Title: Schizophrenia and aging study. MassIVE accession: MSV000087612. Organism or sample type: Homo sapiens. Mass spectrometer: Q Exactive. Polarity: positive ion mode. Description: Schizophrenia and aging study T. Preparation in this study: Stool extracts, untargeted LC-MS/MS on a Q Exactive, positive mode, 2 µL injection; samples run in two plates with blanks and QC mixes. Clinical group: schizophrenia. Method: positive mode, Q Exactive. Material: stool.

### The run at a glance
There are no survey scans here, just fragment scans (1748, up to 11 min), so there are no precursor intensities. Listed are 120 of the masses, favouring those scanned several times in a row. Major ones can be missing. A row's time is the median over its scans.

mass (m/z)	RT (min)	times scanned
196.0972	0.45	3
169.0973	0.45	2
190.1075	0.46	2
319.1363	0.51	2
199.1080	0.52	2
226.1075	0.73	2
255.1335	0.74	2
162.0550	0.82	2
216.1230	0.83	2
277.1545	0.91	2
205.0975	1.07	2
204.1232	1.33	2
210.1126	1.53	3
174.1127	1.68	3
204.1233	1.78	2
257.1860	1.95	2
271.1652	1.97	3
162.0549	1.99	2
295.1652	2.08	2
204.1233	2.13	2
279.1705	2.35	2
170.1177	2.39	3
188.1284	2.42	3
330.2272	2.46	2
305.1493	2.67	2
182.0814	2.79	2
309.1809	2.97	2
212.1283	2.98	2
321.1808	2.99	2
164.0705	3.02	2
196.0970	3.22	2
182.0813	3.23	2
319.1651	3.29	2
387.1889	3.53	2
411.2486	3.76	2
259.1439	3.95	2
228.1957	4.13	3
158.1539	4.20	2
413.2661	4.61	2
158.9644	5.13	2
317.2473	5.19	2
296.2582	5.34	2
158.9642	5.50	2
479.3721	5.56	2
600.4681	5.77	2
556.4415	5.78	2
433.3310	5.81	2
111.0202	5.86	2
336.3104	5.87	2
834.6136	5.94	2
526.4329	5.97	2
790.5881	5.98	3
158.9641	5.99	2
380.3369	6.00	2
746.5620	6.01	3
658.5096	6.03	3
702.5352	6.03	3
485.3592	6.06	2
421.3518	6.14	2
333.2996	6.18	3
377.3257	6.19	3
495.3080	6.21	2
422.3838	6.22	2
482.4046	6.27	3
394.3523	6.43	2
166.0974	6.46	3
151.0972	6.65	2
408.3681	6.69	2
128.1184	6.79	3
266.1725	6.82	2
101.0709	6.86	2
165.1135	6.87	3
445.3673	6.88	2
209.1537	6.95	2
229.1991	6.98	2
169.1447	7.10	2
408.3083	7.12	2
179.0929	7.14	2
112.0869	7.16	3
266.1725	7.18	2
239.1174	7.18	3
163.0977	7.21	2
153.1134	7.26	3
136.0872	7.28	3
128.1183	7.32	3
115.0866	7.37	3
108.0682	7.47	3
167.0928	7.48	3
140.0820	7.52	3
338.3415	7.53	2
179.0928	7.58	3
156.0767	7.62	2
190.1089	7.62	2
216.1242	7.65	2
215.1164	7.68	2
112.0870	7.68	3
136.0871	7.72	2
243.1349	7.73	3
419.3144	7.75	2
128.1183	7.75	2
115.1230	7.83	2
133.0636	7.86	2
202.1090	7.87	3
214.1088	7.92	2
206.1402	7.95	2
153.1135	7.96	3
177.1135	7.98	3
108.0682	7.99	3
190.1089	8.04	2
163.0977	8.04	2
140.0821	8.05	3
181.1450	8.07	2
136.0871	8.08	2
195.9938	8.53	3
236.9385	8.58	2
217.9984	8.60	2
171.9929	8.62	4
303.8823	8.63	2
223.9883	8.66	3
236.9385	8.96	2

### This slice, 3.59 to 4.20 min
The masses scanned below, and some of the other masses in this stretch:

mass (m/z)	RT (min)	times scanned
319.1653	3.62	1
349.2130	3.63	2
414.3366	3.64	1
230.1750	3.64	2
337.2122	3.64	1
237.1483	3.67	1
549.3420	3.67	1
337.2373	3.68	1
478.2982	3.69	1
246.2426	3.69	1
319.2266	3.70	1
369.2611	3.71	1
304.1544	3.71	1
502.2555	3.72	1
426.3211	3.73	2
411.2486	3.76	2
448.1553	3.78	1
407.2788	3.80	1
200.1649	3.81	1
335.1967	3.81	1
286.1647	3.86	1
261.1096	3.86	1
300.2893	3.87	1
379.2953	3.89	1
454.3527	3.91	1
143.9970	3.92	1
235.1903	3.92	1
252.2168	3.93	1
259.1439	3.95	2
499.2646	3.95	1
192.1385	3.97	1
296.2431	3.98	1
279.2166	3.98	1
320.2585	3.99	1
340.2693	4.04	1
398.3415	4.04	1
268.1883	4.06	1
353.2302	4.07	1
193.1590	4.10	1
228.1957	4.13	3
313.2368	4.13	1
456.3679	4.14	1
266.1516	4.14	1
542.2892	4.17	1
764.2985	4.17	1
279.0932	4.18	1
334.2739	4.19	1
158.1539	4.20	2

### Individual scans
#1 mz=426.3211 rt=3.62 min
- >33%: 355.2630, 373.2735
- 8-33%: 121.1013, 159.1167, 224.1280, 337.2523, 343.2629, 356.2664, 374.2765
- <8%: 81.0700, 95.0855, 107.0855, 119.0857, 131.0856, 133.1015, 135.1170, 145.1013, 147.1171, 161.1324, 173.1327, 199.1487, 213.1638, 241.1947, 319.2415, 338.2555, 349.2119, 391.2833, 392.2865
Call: Composition C24H44NO5+; not identified further. Confidence 1.00.
Peaks:
- m/z 81.0700 C6H9+
- m/z 95.0855 C7H11+
- m/z 107.0855 C8H11+
- m/z 119.0857 C9H11+
- m/z 121.1013 C9H13+
- m/z 133.1015 C10H13+
- m/z 135.1170 C10H15+
- m/z 145.1013 C11H13+
- m/z 147.1171 C11H15+
- m/z 159.1167 C12H15+
- m/z 161.1324 C12H17+
- m/z 173.1327 C13H17+
- m/z 213.1638 C16H21+
- m/z 224.1280 C12H18NO3+
- m/z 337.2523 C24H33O+
- m/z 343.2629 C23H35O2+
- m/z 355.2630 C24H35O2+
- m/z 373.2735 C24H37O3+ loss of 2 H2O + NH3

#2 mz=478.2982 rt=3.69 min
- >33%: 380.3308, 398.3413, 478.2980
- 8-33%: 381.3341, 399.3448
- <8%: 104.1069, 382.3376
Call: Tentative composition C27H44NO4S+. Confidence 0.63. Likely class: Steroids and steroid derivatives.
Peaks:
- m/z 380.3308 C27H42N+ loss of H2O4S
- m/z 398.3413 C27H44NO+ loss of SO3
- m/z 478.2980 C27H44NO4S+ precursor

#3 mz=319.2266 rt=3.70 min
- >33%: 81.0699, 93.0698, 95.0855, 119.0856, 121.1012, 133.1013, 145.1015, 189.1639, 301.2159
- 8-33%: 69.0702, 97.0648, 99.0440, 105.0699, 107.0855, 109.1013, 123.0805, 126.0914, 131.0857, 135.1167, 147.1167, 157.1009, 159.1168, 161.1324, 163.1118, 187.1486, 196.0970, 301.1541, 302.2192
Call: Composition C20H31O3+; not identified further. Confidence 1.00.
Peaks:
- m/z 69.0702 C5H9+
- m/z 81.0699 C6H9+
- m/z 93.0698 C7H9+
- m/z 95.0855 C7H11+
- m/z 97.0648 C6H9O+
- m/z 99.0440 C5H7O2+
- m/z 105.0699 C8H9+
- m/z 107.0855 C8H11+
- m/z 109.1013 C8H13+
- m/z 119.0856 C9H11+
- m/z 121.1012 C9H13+ loss of C11H18O3
- m/z 123.0805 C8H11O+ loss of C12H20O2
- m/z 131.0857 C10H11+ loss of C10H20O3
- m/z 133.1013 C10H13+ loss of C10H18O3
- m/z 135.1167 C10H15+ loss of C10H16O3
- m/z 145.1015 C11H13+ loss of C9H18O3
- m/z 147.1167 C11H15+ loss of C9H16O3
- m/z 157.1009 C12H13+ loss of C8H18O3
- m/z 159.1168 C12H15+ loss of C8H16O3
- m/z 161.1324 C12H17+ loss of C8H14O3
- m/z 163.1118 C11H15O+ loss of C9H16O2
- m/z 187.1486 C14H19+ loss of C6H12O3
- m/z 189.1639 C14H21+ loss of C6H10O3
- m/z 301.2159 C20H29O2+ loss of H2O

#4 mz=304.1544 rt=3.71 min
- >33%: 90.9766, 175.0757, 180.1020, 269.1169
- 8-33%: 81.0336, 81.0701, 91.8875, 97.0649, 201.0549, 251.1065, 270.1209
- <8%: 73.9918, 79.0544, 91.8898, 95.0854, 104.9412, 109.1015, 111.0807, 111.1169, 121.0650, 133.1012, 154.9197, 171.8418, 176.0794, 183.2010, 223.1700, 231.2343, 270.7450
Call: Composition C17H22NO4+; not identified further. Confidence 0.96.
Peaks:
- m/z 79.0544 C6H7+
- m/z 81.0336 C5H5O+
- m/z 81.0701 C6H9+
- m/z 95.0854 C7H11+
- m/z 97.0649 C6H9O+
- m/z 109.1015 C8H13+ loss of C9H9NO4
- m/z 111.0807 C7H11O+ loss of C10H11NO3
- m/z 111.1169 C8H15+ loss of C9H7NO4
- m/z 121.0650 C8H9O+ loss of C9H13NO3
- m/z 133.1012 C10H13+ loss of C7H9NO4
- m/z 175.0757 C11H11O2+ loss of C6H11NO2
- m/z 180.1020 C10H14NO2+ loss of C7H8O2
- m/z 201.0549 C12H9O3+ loss of C5H13NO
- m/z 251.1065 C17H15O2+ loss of 2 H2O + NH3
- m/z 269.1169 C17H17O3+ loss of H2O + NH3

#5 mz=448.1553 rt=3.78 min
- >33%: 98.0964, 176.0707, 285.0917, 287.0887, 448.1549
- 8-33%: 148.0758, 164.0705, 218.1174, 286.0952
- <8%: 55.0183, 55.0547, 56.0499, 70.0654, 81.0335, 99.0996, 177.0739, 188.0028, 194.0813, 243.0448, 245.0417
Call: Neutral formula C23H27Cl2N3O2 ([M+H]+); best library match Aripiprazole, SMILES O=C1CCc2ccc(OCCCCN3CCN(c4cccc(Cl)c4Cl)CC3)cc2N1.
Peaks:
- m/z 55.0183 C3H3O+
- m/z 55.0547 C4H7+
- m/z 56.0499 C3H6N+
- m/z 70.0654 C4H8N+
- m/z 98.0964 C6H12N+
- m/z 148.0758 C9H10NO+ from *c1ccc2c(c1)NC(=O)CC2
- m/z 164.0705 C9H10NO2+ from *Oc1ccc2c(c1)NC(=O)CC2
- m/z 176.0707 C10H10NO2+ from *COc1ccc2c(c1)NC(=O)CC2
- m/z 188.0028 C8H8Cl2N+
- m/z 218.1174 C13H16NO2+ from *CCCCOc1ccc2c(c1)NC(=O)CC2
- m/z 285.0917 C14H19Cl2N2+ from *CCCCN1CCN(c2cccc(Cl)c2Cl)CC1
- m/z 448.1549 C23H28Cl2N3O2+ precursor

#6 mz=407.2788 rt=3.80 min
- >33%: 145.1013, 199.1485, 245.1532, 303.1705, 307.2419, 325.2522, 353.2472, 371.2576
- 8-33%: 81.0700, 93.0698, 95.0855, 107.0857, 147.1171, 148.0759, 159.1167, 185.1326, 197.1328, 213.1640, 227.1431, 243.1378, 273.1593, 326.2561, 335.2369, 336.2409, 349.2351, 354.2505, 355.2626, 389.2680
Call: Likely formula C24H38O5 ([M+H]+, ion C24H39O5+). Confidence 0.95.
Peaks:
- m/z 81.0700 C6H9+
- m/z 93.0698 C7H9+
- m/z 95.0855 C7H11+
- m/z 107.0857 C8H11+
- m/z 145.1013 C11H13+
- m/z 147.1171 C11H15+
- m/z 159.1167 C12H15+
- m/z 185.1326 C14H17+
- m/z 197.1328 C15H17+
- m/z 199.1485 C15H19+
- m/z 213.1640 C16H21+ loss of C8H18O5
- m/z 245.1532 C16H21O2+ loss of C8H18O3
- m/z 307.2419 C23H31+
- m/z 325.2522 C23H33O+
- m/z 335.2369 C24H31O+
- m/z 353.2472 C24H33O2+ loss of 3 H2O
- m/z 371.2576 C24H35O3+ loss of 2 H2O
- m/z 389.2680 C24H37O4+ loss of H2O
Chance of each structure for C24H38O5 [M+H]+:
- 3-alpha-7-beta-12-keto, CC(CCC(=O)O)C1CCC2C3C(O)CC4CC(O)CCC4(C)C3CC(=O)C12C (13%)
- CC(CCC(=O)O)C1CCC2C3CCC4CC(O)CCC4(C)C3C(O)C(=O)C12C (11%)
- 3alpha,9alpha-Dihydroxy-11-oxo-5beta-cholan-24-oic Acid, CC(CCC(=O)O)C1CCC2C3CCC4CC(O)CCC4(C)C3(O)C(=O)CC12C (5%)
- CC(CCC(=O)O)C1CC(=O)C2C3CCC4CC(O)CCC4(C)C3CC(O)C12C (3%)
- something else (68%)

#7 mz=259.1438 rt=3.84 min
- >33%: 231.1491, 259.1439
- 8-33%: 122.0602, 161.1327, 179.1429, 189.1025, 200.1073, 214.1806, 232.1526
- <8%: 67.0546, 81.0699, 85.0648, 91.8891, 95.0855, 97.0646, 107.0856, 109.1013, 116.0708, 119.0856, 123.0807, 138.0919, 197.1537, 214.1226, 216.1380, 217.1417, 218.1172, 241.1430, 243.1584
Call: Composition C15H19N2O2+; not identified further. Confidence 0.99.
Peaks:
- m/z 67.0546 C5H7+ loss of C10H12N2O2
- m/z 81.0699 C6H9+ loss of C9H10N2O2
- m/z 85.0648 C5H9O+ loss of C10H10N2O
- m/z 95.0855 C7H11+ loss of C8H8N2O2
- m/z 97.0646 C6H9O+ loss of C9H10N2O
- m/z 107.0856 C8H11+ loss of C7H8N2O2
- m/z 109.1013 C8H13+ loss of C7H6N2O2
- m/z 116.0708 C5H10NO2+ loss of C10H9N
- m/z 119.0856 C9H11+ loss of C6H8N2O2
- m/z 122.0602 C7H8NO+ loss of C8H11NO
- m/z 123.0807 C8H11O+ loss of C7H8N2O
- m/z 138.0919 C8H12NO+ loss of C7H7NO
- m/z 161.1327 C12H17+ loss of C3H2N2O2
- m/z 189.1025 C11H13N2O+ loss of C4H6O
- m/z 200.1073 C13H14NO+ loss of C2H5NO
- m/z 214.1226 C14H16NO+ loss of CH3NO
- m/z 216.1380 C14H18NO+ loss of HNCO
- m/z 218.1172 C13H16NO2+ loss of C2H3N
- m/z 231.1491 C14H19N2O+ loss of CO
- m/z 259.1439 C15H19N2O2+ precursor

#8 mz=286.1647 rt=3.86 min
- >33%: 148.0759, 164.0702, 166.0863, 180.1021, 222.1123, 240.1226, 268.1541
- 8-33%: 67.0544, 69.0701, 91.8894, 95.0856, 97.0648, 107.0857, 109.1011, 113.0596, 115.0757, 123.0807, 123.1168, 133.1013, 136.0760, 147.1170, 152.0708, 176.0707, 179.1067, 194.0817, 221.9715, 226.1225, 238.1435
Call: Likely formula C14H23NO5 ([M+H]+, ion C14H24NO5+). Confidence 0.88.
Peaks:
- m/z 67.0544 C5H7+
- m/z 69.0701 C5H9+
- m/z 95.0856 C7H11+ loss of C7H13NO5
- m/z 97.0648 C6H9O+ loss of C8H15NO4
- m/z 107.0857 C8H11+ loss of C6H13NO5
- m/z 109.1011 C8H13+ loss of C6H11NO5
- m/z 113.0596 C6H9O2+ loss of C8H15NO3
- m/z 115.0757 C6H11O2+ loss of C8H13NO3
- m/z 123.0807 C8H11O+ loss of C6H13NO4
- m/z 123.1168 C9H15+ loss of C5H9NO5
- m/z 133.1013 C10H13+ loss of C4H11NO5
- m/z 136.0760 C8H10NO+ loss of C6H14O4
- m/z 147.1170 C11H15+ loss of C3H9NO5
- m/z 148.0759 C9H10NO+
- m/z 152.0708 C8H10NO2+ loss of C6H14O3
- m/z 166.0863 C9H12NO2+ loss of C5H12O3
- m/z 179.1067 C11H15O2+ loss of C3H9NO3
- m/z 180.1021 C10H14NO2+ loss of C4H10O3
- m/z 222.1123 C12H16NO3+
- m/z 238.1435 C13H20NO3+ loss of CH4O2
- m/z 240.1226 C12H18NO4+ loss of C2H6O
- m/z 268.1541 C14H22NO4+ loss of H2O

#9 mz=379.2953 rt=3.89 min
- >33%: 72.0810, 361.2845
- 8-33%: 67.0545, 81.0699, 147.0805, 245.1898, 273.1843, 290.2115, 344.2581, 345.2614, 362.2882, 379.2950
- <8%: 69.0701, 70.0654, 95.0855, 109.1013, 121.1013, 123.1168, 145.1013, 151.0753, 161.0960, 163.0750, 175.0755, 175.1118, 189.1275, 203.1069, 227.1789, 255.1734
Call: Likely formula C22H38N2O3 ([M+H]+, ion C22H39N2O3+). Confidence 0.89.
Peaks:
- m/z 67.0545 C5H7+
- m/z 69.0701 C5H9+
- m/z 72.0810 C4H10N+
- m/z 81.0699 C6H9+
- m/z 109.1013 C8H13+
- m/z 147.0805 C10H11O+
- m/z 151.0753 C9H11O2+
- m/z 163.0750 C10H11O2+
- m/z 175.0755 C11H11O2+
- m/z 175.1118 C12H15O+
- m/z 245.1898 C17H25O+ loss of C5H14N2O2
- m/z 290.2115 C18H28NO2+ loss of C4H11NO
- m/z 344.2581 C22H34NO2+ loss of H2O + NH3
- m/z 361.2845 C22H37N2O2+ loss of H2O
- m/z 379.2950 C22H39N2O3+ precursor

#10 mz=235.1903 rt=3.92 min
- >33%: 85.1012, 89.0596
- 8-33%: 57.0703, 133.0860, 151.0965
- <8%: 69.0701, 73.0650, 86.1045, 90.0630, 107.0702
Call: Composition C12H27O4+; not identified further. Confidence 1.00. Likely class: Organooxygen compounds.
Peaks:
- m/z 57.0703 C4H9+ loss of C8H18O4
- m/z 69.0701 C5H9+
- m/z 85.1012 C6H13+ loss of C6H14O4
- m/z 89.0596 C4H9O2+ loss of C8H18O2
- m/z 133.0860 C6H13O3+ loss of C6H14O
- m/z 151.0965 C6H15O4+ loss of C6H12

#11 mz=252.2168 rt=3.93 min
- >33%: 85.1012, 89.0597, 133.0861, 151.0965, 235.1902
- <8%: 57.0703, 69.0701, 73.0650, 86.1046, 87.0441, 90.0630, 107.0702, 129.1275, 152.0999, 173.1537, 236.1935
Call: Likely formula C12H26O4 ([M+NH4]+, ion C12H30NO4+). Confidence 0.98. Likely class: Organooxygen compounds.
Peaks:
- m/z 57.0703 C4H9+
- m/z 69.0701 C5H9+
- m/z 85.1012 C6H13+
- m/z 89.0597 C4H9O2+
- m/z 107.0702 C4H11O3+ loss of C8H19NO
- m/z 133.0861 C6H13O3+
- m/z 151.0965 C6H15O4+ loss of C6H15N
- m/z 173.1537 C10H21O2+
- m/z 235.1902 C12H27O4+ loss of NH3
Chance of each structure for C12H26O4 [M+NH4]+:
- 2-[2-(2-hexoxyethoxy)ethoxy]ethanol, CCCCCCOCCOCCOCCO (43%)
- 2-[2-[2-(4-methylpentoxy)ethoxy]ethoxy]ethanol, CC(C)CCCOCCOCCOCCO (16%)
- something else (41%)

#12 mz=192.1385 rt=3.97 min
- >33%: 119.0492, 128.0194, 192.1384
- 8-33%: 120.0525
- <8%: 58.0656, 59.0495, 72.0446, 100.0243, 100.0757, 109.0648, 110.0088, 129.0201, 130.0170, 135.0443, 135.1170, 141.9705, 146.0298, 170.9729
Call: Composition C12H18NO+; not identified further. Confidence 1.00.
Peaks:
- m/z 100.0757 C5H10NO+ loss of C7H8
- m/z 119.0492 C8H7O+ loss of C4H11N
- m/z 135.1170 C10H15+ loss of C2H3NO
- m/z 192.1384 C12H18NO+ precursor

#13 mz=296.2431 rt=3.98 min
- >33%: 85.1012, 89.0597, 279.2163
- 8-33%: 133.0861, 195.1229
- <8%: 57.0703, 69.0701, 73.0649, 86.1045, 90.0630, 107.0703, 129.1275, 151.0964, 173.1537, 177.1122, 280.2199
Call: Likely formula C14H30O5 ([M+NH4]+, ion C14H34NO5+). Confidence 0.99.
Peaks:
- m/z 69.0701 C5H9+
- m/z 85.1012 C6H13+
- m/z 89.0597 C4H9O2+
- m/z 107.0703 C4H11O3+ loss of C10H23NO2
- m/z 129.1275 C8H17O+
- m/z 133.0861 C6H13O3+
- m/z 195.1229 C8H19O5+ loss of C6H15N
- m/z 279.2163 C14H31O5+ loss of NH3
Chance of each structure for C14H30O5 [M+NH4]+:
- 2-[2-[2-[2-(4-methylpentoxy)ethoxy]ethoxy]ethoxy]ethanol, CC(C)CCCOCCOCCOCCOCCO (12%)
- 2-[2-[2-[2-(3-methylpentoxy)ethoxy]ethoxy]ethoxy]ethanol, CCC(C)CCOCCOCCOCCOCCO (5%)
- 2-[2-[2-(2-hexoxyethoxy)ethoxy]ethoxy]ethanol, CCCCCCOCCOCCOCCOCCO (in silico) (4%)
- something else (79%)

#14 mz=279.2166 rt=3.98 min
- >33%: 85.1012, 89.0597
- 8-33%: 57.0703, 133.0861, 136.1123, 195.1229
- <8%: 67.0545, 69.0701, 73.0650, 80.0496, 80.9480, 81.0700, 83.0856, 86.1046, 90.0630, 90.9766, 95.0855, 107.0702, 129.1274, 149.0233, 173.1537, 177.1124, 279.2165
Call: Comes out with scan 13, and the two masses fit one molecule, C14H30O5, as [M+NH4]+ there and [M+H]+ here. So this ion is probably C14H31O5+.
Peaks:
- m/z 57.0703 C4H9+
- m/z 73.0650 C4H9O+
- m/z 83.0856 C6H11+
- m/z 85.1012 C6H13+ loss of C8H18O5
- m/z 89.0597 C4H9O2+ loss of C10H22O3
- m/z 107.0702 C4H11O3+ loss of C10H20O2
- m/z 129.1274 C8H17O+ loss of C6H14O4
- m/z 133.0861 C6H13O3+ loss of C8H18O2
- m/z 173.1537 C10H21O2+ loss of C4H10O3
- m/z 177.1124 C8H17O4+ loss of C6H14O
- m/z 195.1229 C8H19O5+ loss of C6H12
- m/z 279.2165 C14H31O5+ precursor

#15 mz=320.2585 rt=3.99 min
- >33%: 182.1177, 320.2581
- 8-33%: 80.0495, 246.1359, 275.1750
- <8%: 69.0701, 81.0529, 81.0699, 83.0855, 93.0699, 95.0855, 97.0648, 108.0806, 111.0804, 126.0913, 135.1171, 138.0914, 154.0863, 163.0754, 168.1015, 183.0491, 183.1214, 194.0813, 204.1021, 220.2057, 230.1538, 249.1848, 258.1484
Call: Composition C20H34NO2+; not identified further. Confidence 0.91.
Peaks:
- m/z 69.0701 C5H9+
- m/z 80.0495 C5H6N+
- m/z 81.0699 C6H9+
- m/z 83.0855 C6H11+
- m/z 93.0699 C7H9+
- m/z 95.0855 C7H11+
- m/z 97.0648 C6H9O+
- m/z 108.0806 C7H10N+
- m/z 111.0804 C7H11O+
- m/z 126.0913 C7H12NO+ loss of C13H22O
- m/z 135.1171 C10H15+ loss of C10H19NO2
- m/z 138.0914 C8H12NO+ loss of C12H22O
- m/z 154.0863 C8H12NO2+ loss of C12H22
- m/z 163.0754 C10H11O2+ loss of C10H23N
- m/z 168.1015 C9H14NO2+ loss of C11H20
- m/z 182.1177 C10H16NO2+ loss of C10H18
- m/z 220.2057 C15H26N+ loss of C5H8O2
- m/z 249.1848 C16H25O2+ loss of C4H9N
- m/z 320.2581 C20H34NO2+ precursor

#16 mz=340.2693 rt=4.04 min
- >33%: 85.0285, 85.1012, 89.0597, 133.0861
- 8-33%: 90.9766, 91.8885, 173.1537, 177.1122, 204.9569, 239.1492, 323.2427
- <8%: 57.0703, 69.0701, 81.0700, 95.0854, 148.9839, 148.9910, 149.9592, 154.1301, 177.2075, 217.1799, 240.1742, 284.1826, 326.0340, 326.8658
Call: Likely formula C16H34O6 ([M+NH4]+, ion C16H38NO6+). Confidence 0.97.
Peaks:
- m/z 69.0701 C5H9+
- m/z 81.0700 C6H9+
- m/z 85.0285 C4H5O2+
- m/z 85.1012 C6H13+
- m/z 89.0597 C4H9O2+
- m/z 95.0854 C7H11+
- m/z 133.0861 C6H13O3+
- m/z 173.1537 C10H21O2+
- m/z 177.1122 C8H17O4+
- m/z 239.1492 C10H23O6+ loss of C6H15N
- m/z 323.2427 C16H35O6+ loss of NH3
Chance of each structure for C16H34O6 [M+NH4]+:
- CCC(C)CCOCCOCCOCCOCCOCCO (24%)
- CC(C)CCCOCCOCCOCCOCCOCCO (15%)
- 2-[2-[2-[2-(2-hexoxyethoxy)ethoxy]ethoxy]ethoxy]ethanol, CCCCCCOCCOCCOCCOCCOCCO (10%)
- CCCC(C)COCCOCCOCCOCCOCCO (4%)
- something else (47%)

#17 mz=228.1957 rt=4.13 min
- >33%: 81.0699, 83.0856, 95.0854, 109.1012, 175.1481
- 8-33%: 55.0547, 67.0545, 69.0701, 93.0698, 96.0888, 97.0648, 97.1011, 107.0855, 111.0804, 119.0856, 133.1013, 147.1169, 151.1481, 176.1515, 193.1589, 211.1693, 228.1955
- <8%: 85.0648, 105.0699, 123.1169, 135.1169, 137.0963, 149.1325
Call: Composition C13H26NO2+; not identified further. Confidence 1.00.
Peaks:
- m/z 55.0547 C4H7+ loss of C9H19NO2
- m/z 67.0545 C5H7+ loss of C8H19NO2
- m/z 69.0701 C5H9+ loss of C8H17NO2
- m/z 81.0699 C6H9+ loss of C7H17NO2
- m/z 83.0856 C6H11+ loss of C7H15NO2
- m/z 85.0648 C5H9O+ loss of C8H17NO
- m/z 93.0698 C7H9+
- m/z 95.0854 C7H11+ loss of C6H15NO2
- m/z 97.0648 C6H9O+ loss of C7H17NO
- m/z 97.1011 C7H13+ loss of C6H13NO2
- m/z 105.0699 C8H9+
- m/z 107.0855 C8H11+
- m/z 109.1012 C8H13+ loss of C5H13NO2
- m/z 111.0804 C7H11O+ loss of C6H15NO
- m/z 119.0856 C9H11+
- m/z 123.1169 C9H15+ loss of C4H11NO2
- m/z 133.1013 C10H13+
- m/z 135.1169 C10H15+
- m/z 147.1169 C11H15+
- m/z 149.1325 C11H17+
- m/z 151.1481 C11H19+ loss of C2H7NO2
- m/z 175.1481 C13H19+ loss of 2 H2O + NH3
- m/z 193.1589 C13H21O+ loss of H2O + NH3
- m/z 211.1693 C13H23O2+ loss of NH3
- m/z 228.1955 C13H26NO2+ precursor

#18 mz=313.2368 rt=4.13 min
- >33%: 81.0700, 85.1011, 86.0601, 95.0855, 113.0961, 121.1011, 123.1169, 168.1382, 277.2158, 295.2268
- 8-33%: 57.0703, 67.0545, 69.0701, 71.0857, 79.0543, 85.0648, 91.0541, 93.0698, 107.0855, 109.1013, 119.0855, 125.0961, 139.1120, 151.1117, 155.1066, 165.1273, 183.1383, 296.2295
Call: Composition C18H33O4+; not identified further. Confidence 0.97.
Peaks:
- m/z 57.0703 C4H9+
- m/z 67.0545 C5H7+
- m/z 69.0701 C5H9+
- m/z 71.0857 C5H11+
- m/z 79.0543 C6H7+
- m/z 81.0700 C6H9+
- m/z 85.0648 C5H9O+
- m/z 85.1011 C6H13+
- m/z 91.0541 C7H7+
- m/z 93.0698 C7H9+
- m/z 95.0855 C7H11+
- m/z 107.0855 C8H11+
- m/z 109.1013 C8H13+
- m/z 113.0961 C7H13O+
- m/z 119.0855 C9H11+
- m/z 121.1011 C9H13+ loss of C9H20O4
- m/z 123.1169 C9H15+ loss of C9H18O4
- m/z 125.0961 C8H13O+ loss of C10H20O3
- m/z 139.1120 C9H15O+ loss of C9H18O3
- m/z 151.1117 C10H15O+ loss of C8H18O3
- m/z 155.1066 C9H15O2+ loss of C9H18O2
- m/z 165.1273 C11H17O+ loss of C7H16O3
- m/z 183.1383 C11H19O2+ loss of C7H14O2
- m/z 277.2158 C18H29O2+ loss of 2 H2O
- m/z 295.2268 C18H31O3+ loss of H2O
Chance of each structure for C18H32O4 [M+H]+:
- 10,12-dioxooctadecanoic acid, CCCCCCC(=O)CC(=O)CCCCCCCCC(=O)O (25%)
- something else (75%)

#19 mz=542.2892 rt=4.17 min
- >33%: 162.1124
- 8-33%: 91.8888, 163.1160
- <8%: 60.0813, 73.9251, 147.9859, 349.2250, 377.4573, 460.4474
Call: Low-mass fragments fit 162.1124 C7H16NO3+. Tentative formulas, best first: C34H40NO5+, score 0.10.

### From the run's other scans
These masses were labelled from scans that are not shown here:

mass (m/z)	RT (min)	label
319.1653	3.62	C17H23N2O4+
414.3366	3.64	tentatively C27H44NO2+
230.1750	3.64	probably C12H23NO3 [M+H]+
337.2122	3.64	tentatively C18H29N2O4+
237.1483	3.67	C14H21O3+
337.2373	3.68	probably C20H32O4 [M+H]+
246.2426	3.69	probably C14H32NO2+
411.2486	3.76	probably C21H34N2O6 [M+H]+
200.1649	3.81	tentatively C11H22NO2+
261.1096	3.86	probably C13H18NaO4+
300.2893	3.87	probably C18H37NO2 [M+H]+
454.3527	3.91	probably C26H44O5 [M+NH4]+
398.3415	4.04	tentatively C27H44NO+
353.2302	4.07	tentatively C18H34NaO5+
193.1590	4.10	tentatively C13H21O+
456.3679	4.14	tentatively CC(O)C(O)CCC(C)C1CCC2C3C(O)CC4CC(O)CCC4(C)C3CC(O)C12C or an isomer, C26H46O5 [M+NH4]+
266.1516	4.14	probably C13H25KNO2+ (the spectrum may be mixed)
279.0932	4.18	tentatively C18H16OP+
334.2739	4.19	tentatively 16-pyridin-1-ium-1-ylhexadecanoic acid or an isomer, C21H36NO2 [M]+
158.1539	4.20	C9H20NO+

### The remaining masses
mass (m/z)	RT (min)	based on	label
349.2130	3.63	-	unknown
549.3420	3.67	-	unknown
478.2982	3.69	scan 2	tentatively C27H44NO4S+
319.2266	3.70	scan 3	C20H31O3+
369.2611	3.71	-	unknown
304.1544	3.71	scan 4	C17H22NO4+
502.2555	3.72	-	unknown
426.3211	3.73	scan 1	C24H44NO5+
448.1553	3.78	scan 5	putatively Aripiprazole, C23H27Cl2N3O2 [M+H]+
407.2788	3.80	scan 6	probably C24H38O5 [M+H]+
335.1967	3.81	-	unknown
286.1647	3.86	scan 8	probably C14H23NO5 [M+H]+
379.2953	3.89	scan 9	probably C22H38N2O3 [M+H]+
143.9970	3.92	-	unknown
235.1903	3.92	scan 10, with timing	probably [M+H]+ of the molecule that gives 252.2168 (C12H26O4)
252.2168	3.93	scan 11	probably C12H26O4 [M+NH4]+
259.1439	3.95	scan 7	C15H19N2O2+
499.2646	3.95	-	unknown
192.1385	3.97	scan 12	C12H18NO+
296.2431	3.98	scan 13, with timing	probably [M+NH4]+ of the molecule that gives 279.2166 (C14H30O5)
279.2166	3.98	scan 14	probably C14H30O5 [M+H]+
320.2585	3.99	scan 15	C20H34NO2+
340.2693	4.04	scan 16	probably C16H34O6 [M+NH4]+
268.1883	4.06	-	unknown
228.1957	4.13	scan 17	C13H26NO2+
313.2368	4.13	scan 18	C18H33O4+
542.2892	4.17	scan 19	unknown
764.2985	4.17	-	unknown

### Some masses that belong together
- At 3.93 min, 2 masses probably come from one molecule, C12H26O4: 252.2168 [M+NH4]+ and 235.1903 [M+H]+.
- At 3.98 min, 2 masses probably come from one molecule, C14H30O5: 279.2166 [M+H]+ and 296.2431 [M+NH4]+.